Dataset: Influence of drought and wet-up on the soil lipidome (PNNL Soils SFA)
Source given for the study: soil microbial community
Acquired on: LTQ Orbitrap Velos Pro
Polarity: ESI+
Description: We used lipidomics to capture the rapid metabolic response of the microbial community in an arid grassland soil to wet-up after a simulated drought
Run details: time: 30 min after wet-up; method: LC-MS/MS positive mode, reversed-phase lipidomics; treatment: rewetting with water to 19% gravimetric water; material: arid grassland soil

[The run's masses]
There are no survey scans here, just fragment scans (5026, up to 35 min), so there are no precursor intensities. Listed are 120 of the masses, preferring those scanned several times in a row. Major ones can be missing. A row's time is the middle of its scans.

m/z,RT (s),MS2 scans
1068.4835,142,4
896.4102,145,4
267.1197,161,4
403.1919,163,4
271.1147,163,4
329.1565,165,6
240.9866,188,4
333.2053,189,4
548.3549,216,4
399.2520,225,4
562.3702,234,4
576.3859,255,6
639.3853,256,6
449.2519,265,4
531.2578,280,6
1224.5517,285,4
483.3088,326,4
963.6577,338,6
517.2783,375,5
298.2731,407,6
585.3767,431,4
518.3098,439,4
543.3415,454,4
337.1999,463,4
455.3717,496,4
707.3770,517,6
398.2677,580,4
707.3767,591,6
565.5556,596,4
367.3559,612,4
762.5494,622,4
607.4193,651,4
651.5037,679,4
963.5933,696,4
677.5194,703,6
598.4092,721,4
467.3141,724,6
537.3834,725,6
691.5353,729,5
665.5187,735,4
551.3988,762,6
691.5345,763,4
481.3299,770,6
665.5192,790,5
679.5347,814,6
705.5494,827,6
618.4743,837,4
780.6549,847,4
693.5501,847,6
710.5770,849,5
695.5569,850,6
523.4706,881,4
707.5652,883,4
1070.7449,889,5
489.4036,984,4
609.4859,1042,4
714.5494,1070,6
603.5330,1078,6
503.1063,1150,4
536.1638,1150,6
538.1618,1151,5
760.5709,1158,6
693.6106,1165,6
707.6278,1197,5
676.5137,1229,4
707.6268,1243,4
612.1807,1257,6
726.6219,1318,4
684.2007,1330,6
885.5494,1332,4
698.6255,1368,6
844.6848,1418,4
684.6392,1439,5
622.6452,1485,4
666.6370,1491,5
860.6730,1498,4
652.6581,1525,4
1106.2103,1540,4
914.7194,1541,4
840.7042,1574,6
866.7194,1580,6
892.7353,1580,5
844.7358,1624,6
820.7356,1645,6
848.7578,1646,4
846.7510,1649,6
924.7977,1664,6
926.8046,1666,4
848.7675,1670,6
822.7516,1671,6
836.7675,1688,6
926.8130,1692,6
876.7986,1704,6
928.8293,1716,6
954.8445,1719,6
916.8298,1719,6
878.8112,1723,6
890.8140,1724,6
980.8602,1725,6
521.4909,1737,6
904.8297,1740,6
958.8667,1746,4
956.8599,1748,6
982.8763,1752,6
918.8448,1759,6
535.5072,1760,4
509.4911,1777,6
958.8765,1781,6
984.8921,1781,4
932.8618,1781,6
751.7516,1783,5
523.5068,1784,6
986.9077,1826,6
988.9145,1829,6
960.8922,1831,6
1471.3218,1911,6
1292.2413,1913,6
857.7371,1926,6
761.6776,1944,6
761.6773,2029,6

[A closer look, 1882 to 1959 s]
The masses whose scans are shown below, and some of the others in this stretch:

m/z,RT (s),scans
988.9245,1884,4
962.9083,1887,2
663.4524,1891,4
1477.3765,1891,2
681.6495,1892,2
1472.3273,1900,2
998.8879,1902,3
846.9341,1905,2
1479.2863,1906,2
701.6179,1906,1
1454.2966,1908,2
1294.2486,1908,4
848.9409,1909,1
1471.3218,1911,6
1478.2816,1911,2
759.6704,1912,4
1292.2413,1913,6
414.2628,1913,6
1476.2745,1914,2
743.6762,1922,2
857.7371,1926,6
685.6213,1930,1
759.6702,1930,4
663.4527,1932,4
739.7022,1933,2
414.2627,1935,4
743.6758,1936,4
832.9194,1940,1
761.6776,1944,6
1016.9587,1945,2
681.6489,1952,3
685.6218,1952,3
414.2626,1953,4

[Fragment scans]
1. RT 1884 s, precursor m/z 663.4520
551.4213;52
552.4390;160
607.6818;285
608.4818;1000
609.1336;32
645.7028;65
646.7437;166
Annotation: Ion formula C42H64O4P+; adduct and structure open. This scan alone may not settle the call.

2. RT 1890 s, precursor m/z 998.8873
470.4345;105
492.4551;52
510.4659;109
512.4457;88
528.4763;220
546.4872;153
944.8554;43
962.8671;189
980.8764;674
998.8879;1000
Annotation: Neutral losses: H2O to 980.8764, 2 H2O to 962.8671. No formula scored well. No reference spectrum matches.

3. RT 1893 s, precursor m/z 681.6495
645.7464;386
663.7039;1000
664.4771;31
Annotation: Likely inorganic or metal-containing ion. Estimated probability 0.80.

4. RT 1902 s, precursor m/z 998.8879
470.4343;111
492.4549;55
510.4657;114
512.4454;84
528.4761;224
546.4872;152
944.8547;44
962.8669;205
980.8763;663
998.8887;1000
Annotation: Neutral losses: H2O to 980.8763, 2 H2O to 962.8669. No formula scored well. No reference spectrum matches.

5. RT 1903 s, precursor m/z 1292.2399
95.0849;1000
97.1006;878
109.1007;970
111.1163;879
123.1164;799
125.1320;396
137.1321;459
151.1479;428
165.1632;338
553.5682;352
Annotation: Fragments with one fitting formula: 165.1632 C12H21+, 151.1479 C11H19+, 137.1321 C10H17+, 125.1320 C9H17+, 123.1164 C9H15+, 111.1163 C8H15+, 109.1007 C8H13+, 97.1006 C7H13+, 95.0849 C7H11+. No formula scored well. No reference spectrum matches.

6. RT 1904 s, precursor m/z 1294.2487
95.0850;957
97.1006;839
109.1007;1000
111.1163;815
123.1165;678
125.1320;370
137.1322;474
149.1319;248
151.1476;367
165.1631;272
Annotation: Fragments with one fitting formula: 165.1631 C12H21+, 151.1476 C11H19+, 149.1319 C11H17+, 137.1322 C10H17+, 125.1320 C9H17+, 123.1165 C9H15+, 111.1163 C8H15+, 109.1007 C8H13+, 97.1006 C7H13+, 95.0850 C7H11+. No formula scored well. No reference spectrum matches.

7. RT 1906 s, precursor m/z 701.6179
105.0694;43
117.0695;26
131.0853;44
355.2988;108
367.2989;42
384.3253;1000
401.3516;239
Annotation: [M+H]+ of C44H80N2O4; a weak lead is CCCCCCC(O)CCCCCCCCCCC(=O)NCc1cccc(CNC(=O)CCCCCCCCCCC(O)CCCCCC)c1 or something close to it. Estimated probability 0.53.
Fragment ions: 401.3516: C26H45N2O+; 384.3253: C26H42NO+; 367.2989: C26H39O+; 355.2988: C25H39O+; 131.0853: C10H11+; 105.0694: C8H9+

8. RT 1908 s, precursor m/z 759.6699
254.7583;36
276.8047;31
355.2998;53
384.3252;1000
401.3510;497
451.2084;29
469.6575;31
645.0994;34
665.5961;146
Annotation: Tentative formulas, best first: C44H92N2O5P+, score 0.12; C51H87N2O2+, score 0.11. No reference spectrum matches.

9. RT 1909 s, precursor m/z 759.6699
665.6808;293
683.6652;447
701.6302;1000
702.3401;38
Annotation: Tentative formulas, best first: C44H92N2O5P+, score 0.32. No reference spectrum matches.

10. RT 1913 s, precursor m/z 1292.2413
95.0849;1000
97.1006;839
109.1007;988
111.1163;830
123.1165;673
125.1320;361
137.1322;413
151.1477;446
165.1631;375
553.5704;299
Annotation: Fragments with one fitting formula: 165.1631 C12H21+, 151.1477 C11H19+, 137.1322 C10H17+, 125.1320 C9H17+, 123.1165 C9H15+, 111.1163 C8H15+, 109.1007 C8H13+, 97.1006 C7H13+, 95.0849 C7H11+. No formula scored well. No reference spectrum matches.

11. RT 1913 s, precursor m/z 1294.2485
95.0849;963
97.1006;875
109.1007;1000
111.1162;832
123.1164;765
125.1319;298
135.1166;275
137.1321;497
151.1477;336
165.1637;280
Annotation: Fragments with one fitting formula: 165.1637 C12H21+, 151.1477 C11H19+, 137.1321 C10H17+, 135.1166 C10H15+, 125.1319 C9H17+, 123.1164 C9H15+, 111.1162 C8H15+, 109.1007 C8H13+, 97.1006 C7H13+, 95.0849 C7H11+. No formula scored well. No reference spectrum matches.

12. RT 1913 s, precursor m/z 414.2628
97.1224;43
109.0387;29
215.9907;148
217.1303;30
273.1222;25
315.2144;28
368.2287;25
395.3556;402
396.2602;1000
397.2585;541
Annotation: Ion formula C25H36NO4+; adduct and structure open. This scan alone may not settle the call.

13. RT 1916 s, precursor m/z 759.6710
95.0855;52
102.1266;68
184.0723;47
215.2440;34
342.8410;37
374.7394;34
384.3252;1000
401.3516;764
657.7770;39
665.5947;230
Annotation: Fragments with one fitting formula: 102.1266 C6H16N+, 95.0855 C7H11+. Tentative formulas, best first: C44H92N2O5P+, score 0.14. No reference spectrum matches.

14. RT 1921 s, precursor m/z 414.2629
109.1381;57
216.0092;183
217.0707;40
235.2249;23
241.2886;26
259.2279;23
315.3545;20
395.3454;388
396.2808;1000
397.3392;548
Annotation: Ion formula C25H36NO4+; adduct and structure open. This scan alone may not settle the call. Much of the strong signal is not assigned to this ion.

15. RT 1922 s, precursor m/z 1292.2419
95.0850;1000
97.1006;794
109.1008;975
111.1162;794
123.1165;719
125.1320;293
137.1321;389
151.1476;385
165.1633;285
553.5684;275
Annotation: Fragments with one fitting formula: 165.1633 C12H21+, 151.1476 C11H19+, 137.1321 C10H17+, 125.1320 C9H17+, 123.1165 C9H15+, 111.1162 C8H15+, 109.1008 C8H13+, 97.1006 C7H13+, 95.0850 C7H11+. No formula scored well. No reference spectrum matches.

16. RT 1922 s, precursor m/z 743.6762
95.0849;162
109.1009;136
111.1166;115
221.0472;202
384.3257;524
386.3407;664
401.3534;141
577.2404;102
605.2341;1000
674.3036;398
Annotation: Ion formula probably C49H88N2NaO+. This scan alone may not settle the call. Estimated probability 0.80.
Fragment ions: 401.3534: C26H45N2O+; 386.3407: C26H44NO+; 384.3257: C26H42NO+; 111.1166: C8H15+; 109.1009: C8H13+; 95.0849: C7H11+

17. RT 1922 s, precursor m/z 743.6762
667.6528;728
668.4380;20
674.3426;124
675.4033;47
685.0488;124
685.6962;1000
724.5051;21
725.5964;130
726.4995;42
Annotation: Ion formula probably C49H88N2NaO+. This scan alone may not settle the call. Much of the strong signal is not assigned to this ion.

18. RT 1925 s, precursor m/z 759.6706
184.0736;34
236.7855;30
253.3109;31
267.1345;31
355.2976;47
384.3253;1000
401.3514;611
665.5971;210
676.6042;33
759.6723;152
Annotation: Tentative formulas, best first: C44H92N2O5P+, score 0.24. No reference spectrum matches.

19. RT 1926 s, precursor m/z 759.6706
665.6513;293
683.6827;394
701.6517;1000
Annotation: Tentative formulas, best first: C44H92N2O5P+, score 0.10. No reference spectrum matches.

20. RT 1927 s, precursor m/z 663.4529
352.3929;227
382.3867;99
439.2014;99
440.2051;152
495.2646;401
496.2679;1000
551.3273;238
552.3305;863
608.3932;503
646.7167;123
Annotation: Ion formula C42H64O4P+; adduct and structure open. Much of the strong signal is not assigned to this ion.

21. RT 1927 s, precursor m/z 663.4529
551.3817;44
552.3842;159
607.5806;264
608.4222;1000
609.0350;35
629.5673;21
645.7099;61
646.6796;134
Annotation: Ion formula C42H64O4P+; adduct and structure open. This scan alone may not settle the call.

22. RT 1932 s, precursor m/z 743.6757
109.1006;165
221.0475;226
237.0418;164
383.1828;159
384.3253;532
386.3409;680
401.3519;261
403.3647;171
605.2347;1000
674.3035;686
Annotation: Ion formula probably C49H88N2NaO+. This scan alone may not settle the call.

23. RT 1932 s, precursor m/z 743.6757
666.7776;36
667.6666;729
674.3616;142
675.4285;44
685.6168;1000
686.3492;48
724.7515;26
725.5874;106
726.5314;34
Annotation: Ion formula probably C49H88N2NaO+. This scan alone may not settle the call.

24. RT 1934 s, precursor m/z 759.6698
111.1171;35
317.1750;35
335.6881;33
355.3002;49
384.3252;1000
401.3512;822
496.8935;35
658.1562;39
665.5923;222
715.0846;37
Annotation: Tentative formulas, best first: C44H92N2O5P+, score 0.13. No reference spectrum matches.

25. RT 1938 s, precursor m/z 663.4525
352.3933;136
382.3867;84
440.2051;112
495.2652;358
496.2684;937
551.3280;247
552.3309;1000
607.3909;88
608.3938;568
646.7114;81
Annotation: Ion formula C42H64O4P+; adduct and structure open.

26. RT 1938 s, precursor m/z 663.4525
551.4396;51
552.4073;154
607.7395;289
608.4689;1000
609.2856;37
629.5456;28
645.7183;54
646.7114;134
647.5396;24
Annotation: Ion formula C42H64O4P+; adduct and structure open. This scan alone may not settle the call. Much of the strong signal is not assigned to this ion.

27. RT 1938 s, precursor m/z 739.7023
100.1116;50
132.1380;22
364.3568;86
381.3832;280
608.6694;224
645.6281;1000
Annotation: Tentative formulas, best first: C49H91N2O2+, score 0.53. Assuming C49H91N2O2+: fragments: 608.6694 C41H86NO+, 381.3832 C24H49N2O+, 364.3568 C24H46NO+, 100.1116 C6H14N+. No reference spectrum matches.

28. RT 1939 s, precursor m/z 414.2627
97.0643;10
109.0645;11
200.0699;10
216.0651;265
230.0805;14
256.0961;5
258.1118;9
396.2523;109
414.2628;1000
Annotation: C25H36NO4+; most likely C25H35NO4 as [M+H]+. No structure assigned. Estimated probability 0.99.
Structure candidates for C25H35NO4 [M+H]+, most likely first: CCC(C)CC(C)CCC1CCCC(c2c(O)c(-c3ccc(O)cc3)c[nH]c2=O)O1 (0.21); CCC(C)CC(C)CCC1CCCC(c2c(O)c(-c3ccccc3)cn(O)c2=O)O1 (in silico) (0.04); other (0.75)
Fragment ions: 414.2628: precursor; 396.2523: C25H34NO3+ (loss of H2O); 230.0805: C13H12NO3+; 216.0651: C12H10NO3+; 109.0645: C7H9O+

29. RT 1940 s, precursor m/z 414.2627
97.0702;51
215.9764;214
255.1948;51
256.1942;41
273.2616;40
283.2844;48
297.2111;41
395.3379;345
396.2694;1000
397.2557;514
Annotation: Ion formula C25H36NO4+; adduct and structure open. This scan alone may not settle the call. Much of the strong signal is not assigned to this ion.

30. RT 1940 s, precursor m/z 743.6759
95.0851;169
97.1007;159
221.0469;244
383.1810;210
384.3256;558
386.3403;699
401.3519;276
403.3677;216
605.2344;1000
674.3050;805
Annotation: Ion formula probably C49H88N2NaO+. This scan alone may not settle the call.

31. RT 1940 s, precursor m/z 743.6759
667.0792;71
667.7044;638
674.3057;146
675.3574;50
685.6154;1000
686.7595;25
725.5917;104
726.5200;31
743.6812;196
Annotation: Ion formula probably C49H88N2NaO+. This scan alone may not settle the call.

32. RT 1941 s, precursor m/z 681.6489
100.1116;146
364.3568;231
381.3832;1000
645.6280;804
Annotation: [M+H]+ of C42H84N2O4; a weak lead is CCCCCCC(O)CCCCCCCCCCC(=O)NCCCCCCNC(=O)CCCCCCCCCCC(O)CCCCCC or something close to it. Estimated probability 0.59. Class: Fatty Acyls.
Fragment ions: 645.6280: C42H81N2O2+ (loss of 2 H2O); 381.3832: C24H49N2O+; 364.3568: C24H46NO+; 100.1116: C6H14N+

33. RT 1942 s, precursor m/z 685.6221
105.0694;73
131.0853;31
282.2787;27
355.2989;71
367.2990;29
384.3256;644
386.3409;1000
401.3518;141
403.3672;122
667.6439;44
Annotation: Ion formula probably C44H81N2O3+. Estimated probability 0.67.
Structure candidates for C44H80N2O3 [M+H]+, most likely first: CCCCCCCCCCCCCCCCCC(=O)NCc1cccc(CNC(=O)CCCCCCCCCCC(O)CCCCCC)c1 (0.15); CCCCCCCCCCCCCCCCCC(=O)NCc1ccc(CNC(=O)CCCCCCCCCCC(O)CCCCCC)cc1 (in silico) (0.04); other (0.81)
Fragment ions: 403.3672: C26H47N2O+; 401.3518: C26H45N2O+; 386.3409: C26H44NO+; 384.3256: C26H42NO+; 355.2989: C25H39O+; 105.0694: C8H9+

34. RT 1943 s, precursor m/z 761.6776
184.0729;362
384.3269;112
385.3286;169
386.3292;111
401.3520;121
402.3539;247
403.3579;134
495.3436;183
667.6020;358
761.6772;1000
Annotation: No formula scored well. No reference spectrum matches.

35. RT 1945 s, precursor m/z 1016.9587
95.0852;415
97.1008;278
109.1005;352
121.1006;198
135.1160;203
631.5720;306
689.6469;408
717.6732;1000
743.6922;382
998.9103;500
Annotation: Ion formula probably C65H126NO6+. Estimated probability 0.58. Class: Glycerolipids.
Fragment ions: 743.6922: C49H91O4+; 717.6732: C47H89O4+; 135.1160: C10H15+; 121.1006: C9H13+; 109.1005: C8H13+; 97.1008: C7H13+; 95.0852: C7H11+

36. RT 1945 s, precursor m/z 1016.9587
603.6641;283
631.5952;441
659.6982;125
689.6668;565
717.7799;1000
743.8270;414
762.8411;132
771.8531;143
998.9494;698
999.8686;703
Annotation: Ion formula probably C65H126NO6+. This scan alone may not settle the call. Estimated probability 0.71.
Fragment ions: 998.9494: C65H124NO5+ (loss of H2O); 762.8411: C52H108NO+; 717.7799: C50H101O+

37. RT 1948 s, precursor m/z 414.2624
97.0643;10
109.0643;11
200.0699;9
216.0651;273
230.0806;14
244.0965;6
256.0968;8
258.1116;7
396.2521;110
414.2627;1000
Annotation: C25H36NO4+; most likely C25H35NO4 as [M+H]+. No structure assigned. Estimated probability 0.99.
Structure candidates for C25H35NO4 [M+H]+, most likely first: CCC(C)CC(C)CCC1CCCC(c2c(O)c(-c3ccc(O)cc3)c[nH]c2=O)O1 (0.21); CCC(C)CC(C)CCC1CCCC(c2c(O)c(-c3ccccc3)cn(O)c2=O)O1 (in silico) (0.04); other (0.75)
Fragment ions: 414.2627: precursor; 396.2521: C25H34NO3+ (loss of H2O); 230.0806: C13H12NO3+; 216.0651: C12H10NO3+; 109.0643: C7H9O+

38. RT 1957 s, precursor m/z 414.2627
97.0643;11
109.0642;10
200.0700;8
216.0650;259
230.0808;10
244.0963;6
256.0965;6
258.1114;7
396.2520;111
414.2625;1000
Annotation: C25H36NO4+; most likely C25H35NO4 as [M+H]+. No structure assigned. Estimated probability 0.99.
Structure candidates for C25H35NO4 [M+H]+, most likely first: CCC(C)CC(C)CCC1CCCC(c2c(O)c(-c3ccc(O)cc3)c[nH]c2=O)O1 (0.21); CCC(C)CC(C)CCC1CCCC(c2c(O)c(-c3ccccc3)cn(O)c2=O)O1 (in silico) (0.04); other (0.75)
Fragment ions: 414.2625: precursor; 396.2520: C25H34NO3+ (loss of H2O); 216.0650: C12H10NO3+; 97.0643: C6H9O+

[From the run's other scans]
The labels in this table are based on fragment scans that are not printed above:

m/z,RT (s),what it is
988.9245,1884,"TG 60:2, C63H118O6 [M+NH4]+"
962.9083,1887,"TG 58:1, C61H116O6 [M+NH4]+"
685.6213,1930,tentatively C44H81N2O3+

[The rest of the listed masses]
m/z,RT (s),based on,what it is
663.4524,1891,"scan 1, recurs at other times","probably C42H64O4P+ (perhaps background, or a peak's tail)"
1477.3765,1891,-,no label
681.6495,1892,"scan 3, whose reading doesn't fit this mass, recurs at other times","no label (perhaps background, or a peak's tail)"
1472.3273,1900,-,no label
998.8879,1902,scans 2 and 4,no label
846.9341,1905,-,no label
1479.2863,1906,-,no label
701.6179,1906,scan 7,"tentatively CCCCCCC(O)CCCCCCCCCCC(=O)NCc1cccc(CNC(=O)CCCCCCCCCCC(O)CCCCCC)c1 or an isomer, C44H80N2O4 [M+H]+, usually a lab contaminant"
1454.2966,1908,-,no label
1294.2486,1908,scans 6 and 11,no label
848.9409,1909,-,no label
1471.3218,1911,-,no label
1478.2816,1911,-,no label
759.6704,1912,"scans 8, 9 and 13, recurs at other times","no label (perhaps background, or a peak's tail)"
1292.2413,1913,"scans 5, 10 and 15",no label
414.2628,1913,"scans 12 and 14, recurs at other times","probably C25H36NO4+ (perhaps background, or a peak's tail)"
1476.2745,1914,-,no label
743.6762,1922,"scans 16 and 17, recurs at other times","tentatively C49H88N2NaO+ (perhaps background, or a peak's tail)"
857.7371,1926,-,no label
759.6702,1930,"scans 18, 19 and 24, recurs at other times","no label (perhaps background, or a peak's tail)"
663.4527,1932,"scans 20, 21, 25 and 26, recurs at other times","probably C42H64O4P+ (the spectrum may be mixed) (perhaps background, or a peak's tail)"
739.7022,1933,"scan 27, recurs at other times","no label (perhaps background, or a peak's tail)"
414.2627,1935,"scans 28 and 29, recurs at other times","probably C25H35NO4 [M+H]+ (perhaps background, or a peak's tail)"
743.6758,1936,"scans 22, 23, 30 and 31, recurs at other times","tentatively C49H88N2NaO+ (perhaps background, or a peak's tail)"
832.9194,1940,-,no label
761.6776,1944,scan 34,no label
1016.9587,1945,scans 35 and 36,tentatively C65H126NO6+
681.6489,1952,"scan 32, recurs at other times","tentatively CCCCCCC(O)CCCCCCCCCCC(=O)NCCCCCCNC(=O)CCCCCCCCCCC(O)CCCCCC or an isomer, C42H84N2O4 [M+H]+, usually a lab contaminant (perhaps background, or a peak's tail)"
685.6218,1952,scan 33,tentatively C44H81N2O3+
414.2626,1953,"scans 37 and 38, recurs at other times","probably C25H35NO4 [M+H]+ (perhaps background, or a peak's tail)"